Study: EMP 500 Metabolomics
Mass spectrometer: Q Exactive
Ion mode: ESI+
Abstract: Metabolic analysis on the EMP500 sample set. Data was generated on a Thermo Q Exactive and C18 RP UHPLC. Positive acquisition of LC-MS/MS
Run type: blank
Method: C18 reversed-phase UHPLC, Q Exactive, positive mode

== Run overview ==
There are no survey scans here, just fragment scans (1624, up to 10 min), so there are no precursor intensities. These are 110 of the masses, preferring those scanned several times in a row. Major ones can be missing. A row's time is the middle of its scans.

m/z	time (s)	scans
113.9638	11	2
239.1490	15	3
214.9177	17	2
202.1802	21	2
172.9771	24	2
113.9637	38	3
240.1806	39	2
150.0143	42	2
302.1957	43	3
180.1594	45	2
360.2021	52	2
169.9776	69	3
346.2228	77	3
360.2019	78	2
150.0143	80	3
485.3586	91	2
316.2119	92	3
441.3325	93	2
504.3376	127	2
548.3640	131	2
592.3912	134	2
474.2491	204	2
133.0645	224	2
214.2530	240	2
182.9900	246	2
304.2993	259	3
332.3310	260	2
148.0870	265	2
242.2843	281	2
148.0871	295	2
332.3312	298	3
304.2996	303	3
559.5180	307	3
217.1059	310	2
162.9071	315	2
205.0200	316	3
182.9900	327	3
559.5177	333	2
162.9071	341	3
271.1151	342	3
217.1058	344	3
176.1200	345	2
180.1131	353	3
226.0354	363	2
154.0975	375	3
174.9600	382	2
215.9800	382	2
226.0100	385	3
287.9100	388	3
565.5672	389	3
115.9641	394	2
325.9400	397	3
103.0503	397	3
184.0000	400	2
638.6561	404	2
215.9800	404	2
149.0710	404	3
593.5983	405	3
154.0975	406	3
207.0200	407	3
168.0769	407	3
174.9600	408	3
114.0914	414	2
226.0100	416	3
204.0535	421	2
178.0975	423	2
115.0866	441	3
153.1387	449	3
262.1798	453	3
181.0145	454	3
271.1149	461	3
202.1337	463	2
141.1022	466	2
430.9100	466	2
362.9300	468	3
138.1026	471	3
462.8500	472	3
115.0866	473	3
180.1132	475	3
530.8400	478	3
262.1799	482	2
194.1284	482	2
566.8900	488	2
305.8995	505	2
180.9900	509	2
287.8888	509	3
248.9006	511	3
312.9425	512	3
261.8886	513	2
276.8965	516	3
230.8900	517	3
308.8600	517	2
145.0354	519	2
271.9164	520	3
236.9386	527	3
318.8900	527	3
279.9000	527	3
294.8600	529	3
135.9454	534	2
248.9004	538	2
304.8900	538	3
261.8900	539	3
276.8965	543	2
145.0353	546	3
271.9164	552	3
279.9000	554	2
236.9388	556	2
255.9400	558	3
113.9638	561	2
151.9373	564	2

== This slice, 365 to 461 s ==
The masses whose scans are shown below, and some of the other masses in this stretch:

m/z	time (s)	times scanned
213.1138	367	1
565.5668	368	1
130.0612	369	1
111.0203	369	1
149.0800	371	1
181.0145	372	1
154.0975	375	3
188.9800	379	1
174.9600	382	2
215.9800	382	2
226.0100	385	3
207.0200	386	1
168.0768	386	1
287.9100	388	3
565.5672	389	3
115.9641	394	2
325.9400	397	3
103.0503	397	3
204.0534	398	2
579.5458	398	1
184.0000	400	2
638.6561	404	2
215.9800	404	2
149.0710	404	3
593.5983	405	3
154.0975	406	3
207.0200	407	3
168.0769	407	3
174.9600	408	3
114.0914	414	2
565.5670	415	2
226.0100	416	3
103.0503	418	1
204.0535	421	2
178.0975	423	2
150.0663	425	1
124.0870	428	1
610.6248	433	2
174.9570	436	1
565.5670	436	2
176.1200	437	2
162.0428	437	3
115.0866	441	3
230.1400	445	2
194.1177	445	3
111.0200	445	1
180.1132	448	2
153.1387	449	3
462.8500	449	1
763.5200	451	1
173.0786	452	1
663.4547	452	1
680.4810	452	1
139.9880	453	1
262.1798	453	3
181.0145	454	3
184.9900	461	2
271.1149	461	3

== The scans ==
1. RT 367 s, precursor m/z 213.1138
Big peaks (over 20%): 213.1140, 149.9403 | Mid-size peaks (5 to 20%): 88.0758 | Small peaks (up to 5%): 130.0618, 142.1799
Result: Likely inorganic or metal-containing ion. A better scan would help confirm this.

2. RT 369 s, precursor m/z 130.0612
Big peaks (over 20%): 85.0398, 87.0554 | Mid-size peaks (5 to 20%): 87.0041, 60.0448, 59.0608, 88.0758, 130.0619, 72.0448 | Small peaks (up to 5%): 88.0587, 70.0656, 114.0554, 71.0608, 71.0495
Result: C4H8N3O2+; most likely C4H7N3O2 as [M+H]+. No structure assigned.
Peak formulas, by exact mass: m/z 59.0608 C2H7N2+ loss of C2HNO2 | m/z 60.0448 C2H6NO+ loss of C2H2N2O | m/z 72.0448 C3H6NO+ loss of CH2N2O | m/z 85.0398 C3H5N2O+ loss of CH3NO | m/z 87.0554 C3H7N2O+ loss of HNCO | m/z 130.0619 C4H8N3O2+ (precursor)

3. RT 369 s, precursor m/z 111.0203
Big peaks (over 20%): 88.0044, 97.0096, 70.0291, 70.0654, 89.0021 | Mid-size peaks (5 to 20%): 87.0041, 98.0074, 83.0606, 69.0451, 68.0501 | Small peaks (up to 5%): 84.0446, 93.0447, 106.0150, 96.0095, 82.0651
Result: No annotation.

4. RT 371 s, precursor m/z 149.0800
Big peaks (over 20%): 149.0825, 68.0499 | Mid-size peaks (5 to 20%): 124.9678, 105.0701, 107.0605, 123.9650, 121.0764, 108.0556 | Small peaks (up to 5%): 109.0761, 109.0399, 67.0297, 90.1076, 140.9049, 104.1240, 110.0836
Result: Low-mass fragments fit 68.0499 C4H6N+, 67.0297 C3H3N2+.

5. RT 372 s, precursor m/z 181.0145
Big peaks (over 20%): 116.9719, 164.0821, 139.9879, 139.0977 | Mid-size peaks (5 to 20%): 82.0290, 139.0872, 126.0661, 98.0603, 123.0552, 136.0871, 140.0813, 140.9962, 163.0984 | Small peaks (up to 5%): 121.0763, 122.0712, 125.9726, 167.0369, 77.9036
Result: Likely inorganic or metal-containing ion. A better scan would help confirm this.

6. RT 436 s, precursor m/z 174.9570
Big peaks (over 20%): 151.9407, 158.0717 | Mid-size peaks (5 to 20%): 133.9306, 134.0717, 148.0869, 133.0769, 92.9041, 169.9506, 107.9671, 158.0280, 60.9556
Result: Likely inorganic or metal-containing ion.

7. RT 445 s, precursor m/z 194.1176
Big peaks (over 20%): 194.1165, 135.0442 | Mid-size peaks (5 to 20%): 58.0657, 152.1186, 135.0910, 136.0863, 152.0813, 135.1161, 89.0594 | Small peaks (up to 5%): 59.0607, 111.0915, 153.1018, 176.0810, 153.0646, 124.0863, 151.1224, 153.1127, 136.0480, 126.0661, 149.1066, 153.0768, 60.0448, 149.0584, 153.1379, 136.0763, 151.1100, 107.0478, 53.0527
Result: C11H16NO2+; most likely C11H15NO2 as [M+H]+. No structure assigned. A better scan would help confirm this.
Peak formulas, by exact mass: m/z 58.0657 C3H8N+ | m/z 135.0442 C8H7O2+ loss of C3H9N | m/z 135.1161 C10H15+ loss of CHNO2 | m/z 194.1165 C11H16NO2+ (precursor)

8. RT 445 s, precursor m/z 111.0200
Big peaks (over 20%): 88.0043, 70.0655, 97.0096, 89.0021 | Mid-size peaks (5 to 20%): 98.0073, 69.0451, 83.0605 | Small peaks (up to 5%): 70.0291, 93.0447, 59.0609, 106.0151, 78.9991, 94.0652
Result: Not annotated.

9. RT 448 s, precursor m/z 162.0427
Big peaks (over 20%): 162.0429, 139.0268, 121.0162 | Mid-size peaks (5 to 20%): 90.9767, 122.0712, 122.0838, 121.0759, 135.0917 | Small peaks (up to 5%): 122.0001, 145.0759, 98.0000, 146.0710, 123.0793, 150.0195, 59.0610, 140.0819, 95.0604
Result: No confident match or formula.

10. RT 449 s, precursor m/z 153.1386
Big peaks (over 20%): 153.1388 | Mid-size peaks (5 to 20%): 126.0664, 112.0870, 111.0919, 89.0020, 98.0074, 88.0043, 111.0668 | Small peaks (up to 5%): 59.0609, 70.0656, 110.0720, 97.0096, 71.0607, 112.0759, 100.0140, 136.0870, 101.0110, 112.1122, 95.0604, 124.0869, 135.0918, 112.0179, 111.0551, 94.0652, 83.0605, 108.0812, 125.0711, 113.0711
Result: Best ion formula, uncertain: C9H17N2+.

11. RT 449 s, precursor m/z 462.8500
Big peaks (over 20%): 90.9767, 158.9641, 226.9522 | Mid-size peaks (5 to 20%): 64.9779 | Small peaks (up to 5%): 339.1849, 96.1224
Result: Reads as salt cluster ion (C4H8O10Cl2Na6K+).

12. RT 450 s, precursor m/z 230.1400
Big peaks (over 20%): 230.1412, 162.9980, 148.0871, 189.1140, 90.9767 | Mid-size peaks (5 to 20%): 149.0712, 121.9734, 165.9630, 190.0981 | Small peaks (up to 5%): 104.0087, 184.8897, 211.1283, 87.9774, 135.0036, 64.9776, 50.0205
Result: Best ion formula, uncertain: C12H16N5+. A better scan would help confirm this.

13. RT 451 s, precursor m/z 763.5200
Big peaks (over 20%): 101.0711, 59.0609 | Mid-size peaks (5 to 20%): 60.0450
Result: Low-mass fragments fit 101.0711 C4H9N2O+, 60.0450 C2H6NO+, 59.0609 C2H7N2+.

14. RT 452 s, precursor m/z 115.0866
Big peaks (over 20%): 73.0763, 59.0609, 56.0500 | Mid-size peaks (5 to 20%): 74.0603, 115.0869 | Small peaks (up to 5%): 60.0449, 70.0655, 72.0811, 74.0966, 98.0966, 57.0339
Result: C5H11N2O+; most likely C5H10N2O as [M+H]+. No structure assigned.
Peak formulas, by exact mass: m/z 56.0500 C3H6N+ loss of C2H5NO | m/z 59.0609 C2H7N2+ loss of C3H4O | m/z 73.0763 C3H9N2+ loss of C2H2O | m/z 74.0603 C3H8NO+ loss of C2H3N | m/z 115.0869 C5H11N2O+ (precursor)
Structure candidates for C5H10N2O [M+H]+, most likely first: N-(1-aminopropylidene)acetamide, CCC(N)=NC(C)=O (0.10) | N-ethanimidoyl-N-methylacetamide, CC(=N)N(C)C(C)=O (0.05) | something else (0.85)

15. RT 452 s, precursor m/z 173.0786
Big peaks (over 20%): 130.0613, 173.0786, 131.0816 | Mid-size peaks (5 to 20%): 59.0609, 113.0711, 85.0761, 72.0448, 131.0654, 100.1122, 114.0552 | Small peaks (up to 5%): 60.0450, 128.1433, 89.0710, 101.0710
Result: Low-mass fragments fit 131.0816 C5H11N2O2+, 114.0552 C5H8NO2+, 113.0711 C5H9N2O+.

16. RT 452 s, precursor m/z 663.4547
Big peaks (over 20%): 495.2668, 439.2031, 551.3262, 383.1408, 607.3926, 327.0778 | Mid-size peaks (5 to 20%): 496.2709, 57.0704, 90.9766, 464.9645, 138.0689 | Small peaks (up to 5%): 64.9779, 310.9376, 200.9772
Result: Mass differences fit C4H8 to 607.3926. Low-mass fragments fit 57.0704 C4H9+.

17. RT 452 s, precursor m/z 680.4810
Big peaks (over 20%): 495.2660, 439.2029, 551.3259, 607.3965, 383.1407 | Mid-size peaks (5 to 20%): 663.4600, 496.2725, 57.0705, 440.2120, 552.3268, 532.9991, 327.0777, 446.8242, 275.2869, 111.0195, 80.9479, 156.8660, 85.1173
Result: Likely Tris(2,4-di-tert-butylphenyl)phosphate, CC(C)(C)c1ccc(OP(=O)(Oc2ccc(C(C)(C)C)cc2C(C)(C)C)Oc2ccc(C(C)(C)C)cc2C(C)(C)C)c(C(C)(C)C)c1 (C42H63O4P, [M+NH4]+). Class: Organic phosphoric acids and derivatives.
Peak formulas, by exact mass: m/z 57.0705 C4H9+ | m/z 327.0777 C18H16O4P+ | m/z 383.1407 C22H24O4P+ | m/z 439.2029 C26H32O4P+ | m/z 495.2660 C30H40O4P+
Structure candidates for C42H63O4P [M+NH4]+, most likely first: Tris(2,4-di-tert-butylphenyl)phosphate, CC(C)(C)c1ccc(OP(=O)(Oc2ccc(C(C)(C)C)cc2C(C)(C)C)Oc2ccc(C(C)(C)C)cc2C(C)(C)C)c(C(C)(C)C)c1 (0.84) | something else (0.16)

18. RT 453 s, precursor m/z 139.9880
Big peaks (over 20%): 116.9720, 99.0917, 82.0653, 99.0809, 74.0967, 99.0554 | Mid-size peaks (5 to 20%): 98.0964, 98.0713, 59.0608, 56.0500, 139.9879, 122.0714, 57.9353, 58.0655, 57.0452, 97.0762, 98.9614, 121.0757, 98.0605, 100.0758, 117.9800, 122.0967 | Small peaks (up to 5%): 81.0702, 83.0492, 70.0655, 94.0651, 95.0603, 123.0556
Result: Not annotated.

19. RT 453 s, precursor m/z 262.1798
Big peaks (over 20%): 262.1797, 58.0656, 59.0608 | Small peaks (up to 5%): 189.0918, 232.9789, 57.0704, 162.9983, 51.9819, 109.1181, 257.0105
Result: Composition C16H24NO2+; not identified further. A better scan would help confirm this.
Peak formulas, by exact mass: m/z 57.0704 C4H9+ | m/z 58.0656 C3H8N+ | m/z 189.0918 C12H13O2+ loss of C4H11N | m/z 262.1797 C16H24NO2+ (precursor)

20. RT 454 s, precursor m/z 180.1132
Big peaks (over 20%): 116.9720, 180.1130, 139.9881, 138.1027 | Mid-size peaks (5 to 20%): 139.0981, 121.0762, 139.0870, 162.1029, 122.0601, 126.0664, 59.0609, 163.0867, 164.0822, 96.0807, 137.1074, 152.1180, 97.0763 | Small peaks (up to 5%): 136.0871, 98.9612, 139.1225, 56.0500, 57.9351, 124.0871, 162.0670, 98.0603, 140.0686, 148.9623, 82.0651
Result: C9H14N3O+; most likely C9H13N3O as [M+H]+. No structure assigned.

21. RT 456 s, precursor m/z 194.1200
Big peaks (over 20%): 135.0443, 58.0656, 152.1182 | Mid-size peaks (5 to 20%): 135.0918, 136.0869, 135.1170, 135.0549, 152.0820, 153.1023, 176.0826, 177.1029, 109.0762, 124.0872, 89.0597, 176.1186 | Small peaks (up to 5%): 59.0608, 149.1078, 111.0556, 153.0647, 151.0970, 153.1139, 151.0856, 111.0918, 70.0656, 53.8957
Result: Low-mass fragments fit 89.0597 C4H9O2+, 58.0656 C3H8N+.

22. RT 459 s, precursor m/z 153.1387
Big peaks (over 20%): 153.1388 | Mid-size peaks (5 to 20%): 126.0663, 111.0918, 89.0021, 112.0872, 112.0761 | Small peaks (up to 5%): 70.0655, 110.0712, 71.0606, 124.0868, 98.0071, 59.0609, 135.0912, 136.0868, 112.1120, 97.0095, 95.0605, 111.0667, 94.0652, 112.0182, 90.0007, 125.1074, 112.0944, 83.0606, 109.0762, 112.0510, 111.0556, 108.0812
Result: Best ion formula, uncertain: C9H17N2+.

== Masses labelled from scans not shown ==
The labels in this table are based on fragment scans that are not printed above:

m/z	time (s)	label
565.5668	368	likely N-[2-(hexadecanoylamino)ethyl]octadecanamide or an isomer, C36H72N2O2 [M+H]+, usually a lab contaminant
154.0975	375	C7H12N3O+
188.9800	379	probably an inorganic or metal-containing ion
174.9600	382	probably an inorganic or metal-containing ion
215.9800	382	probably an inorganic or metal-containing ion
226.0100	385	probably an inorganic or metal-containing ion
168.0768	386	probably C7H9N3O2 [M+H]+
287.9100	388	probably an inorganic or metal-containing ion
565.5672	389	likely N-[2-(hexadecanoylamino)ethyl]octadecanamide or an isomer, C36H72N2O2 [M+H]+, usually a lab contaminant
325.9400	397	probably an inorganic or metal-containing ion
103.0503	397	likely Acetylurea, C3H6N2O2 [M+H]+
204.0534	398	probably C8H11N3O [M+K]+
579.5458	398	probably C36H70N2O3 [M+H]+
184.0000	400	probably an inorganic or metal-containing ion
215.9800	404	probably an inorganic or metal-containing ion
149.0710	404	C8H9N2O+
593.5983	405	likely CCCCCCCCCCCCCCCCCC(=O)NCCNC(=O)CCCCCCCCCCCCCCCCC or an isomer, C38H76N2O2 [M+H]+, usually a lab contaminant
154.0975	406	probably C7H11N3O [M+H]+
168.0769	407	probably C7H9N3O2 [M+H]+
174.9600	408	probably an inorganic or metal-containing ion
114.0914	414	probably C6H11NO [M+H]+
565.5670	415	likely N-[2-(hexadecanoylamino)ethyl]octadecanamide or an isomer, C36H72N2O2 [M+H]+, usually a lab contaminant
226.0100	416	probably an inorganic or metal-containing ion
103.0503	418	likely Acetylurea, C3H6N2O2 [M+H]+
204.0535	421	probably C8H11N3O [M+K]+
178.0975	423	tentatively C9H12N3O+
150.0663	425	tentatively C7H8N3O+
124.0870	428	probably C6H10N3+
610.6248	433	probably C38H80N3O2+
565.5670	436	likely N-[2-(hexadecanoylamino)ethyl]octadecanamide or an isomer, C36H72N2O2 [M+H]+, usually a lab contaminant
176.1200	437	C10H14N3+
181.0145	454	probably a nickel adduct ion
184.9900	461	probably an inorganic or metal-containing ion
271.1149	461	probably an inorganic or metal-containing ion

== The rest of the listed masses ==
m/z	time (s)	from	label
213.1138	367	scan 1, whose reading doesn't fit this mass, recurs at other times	unknown (perhaps background, or a peak's tail)
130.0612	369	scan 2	probably C4H7N3O2 [M+H]+
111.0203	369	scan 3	unknown
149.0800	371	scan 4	unknown
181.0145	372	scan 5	probably an inorganic or metal-containing ion
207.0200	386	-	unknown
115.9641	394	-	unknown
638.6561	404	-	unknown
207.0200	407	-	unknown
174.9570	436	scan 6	probably an inorganic or metal-containing ion
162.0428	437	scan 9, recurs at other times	unknown (perhaps background, or a peak's tail)
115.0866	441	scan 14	probably C5H10N2O [M+H]+
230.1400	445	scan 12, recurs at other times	tentatively C12H16N5+ (perhaps background, or a peak's tail)
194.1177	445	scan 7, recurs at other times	probably C11H15NO2 [M+H]+ (perhaps background, or a peak's tail)
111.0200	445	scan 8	unknown
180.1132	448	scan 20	probably C9H13N3O [M+H]+
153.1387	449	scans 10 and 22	tentatively C9H17N2+
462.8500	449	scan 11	probably a salt cluster ion
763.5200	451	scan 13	unknown
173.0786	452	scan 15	unknown
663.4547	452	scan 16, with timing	probably [M+H]+ of the molecule that gives 680.4810 (likely Tris(2,4-di-tert-butylphenyl)phosphate), usually a lab contaminant
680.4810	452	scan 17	likely Tris(2,4-di-tert-butylphenyl)phosphate, C42H63O4P [M+NH4]+, usually a lab contaminant
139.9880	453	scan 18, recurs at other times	unknown (perhaps background, or a peak's tail)
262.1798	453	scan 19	probably C16H24NO2+

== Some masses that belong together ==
- At 452 s, 2 masses probably come from one molecule, likely Tris(2,4-di-tert-butylphenyl)phosphate (C42H63O4P), usually a lab contaminant: 680.4810 [M+NH4]+ and 663.4547 [M+H]+.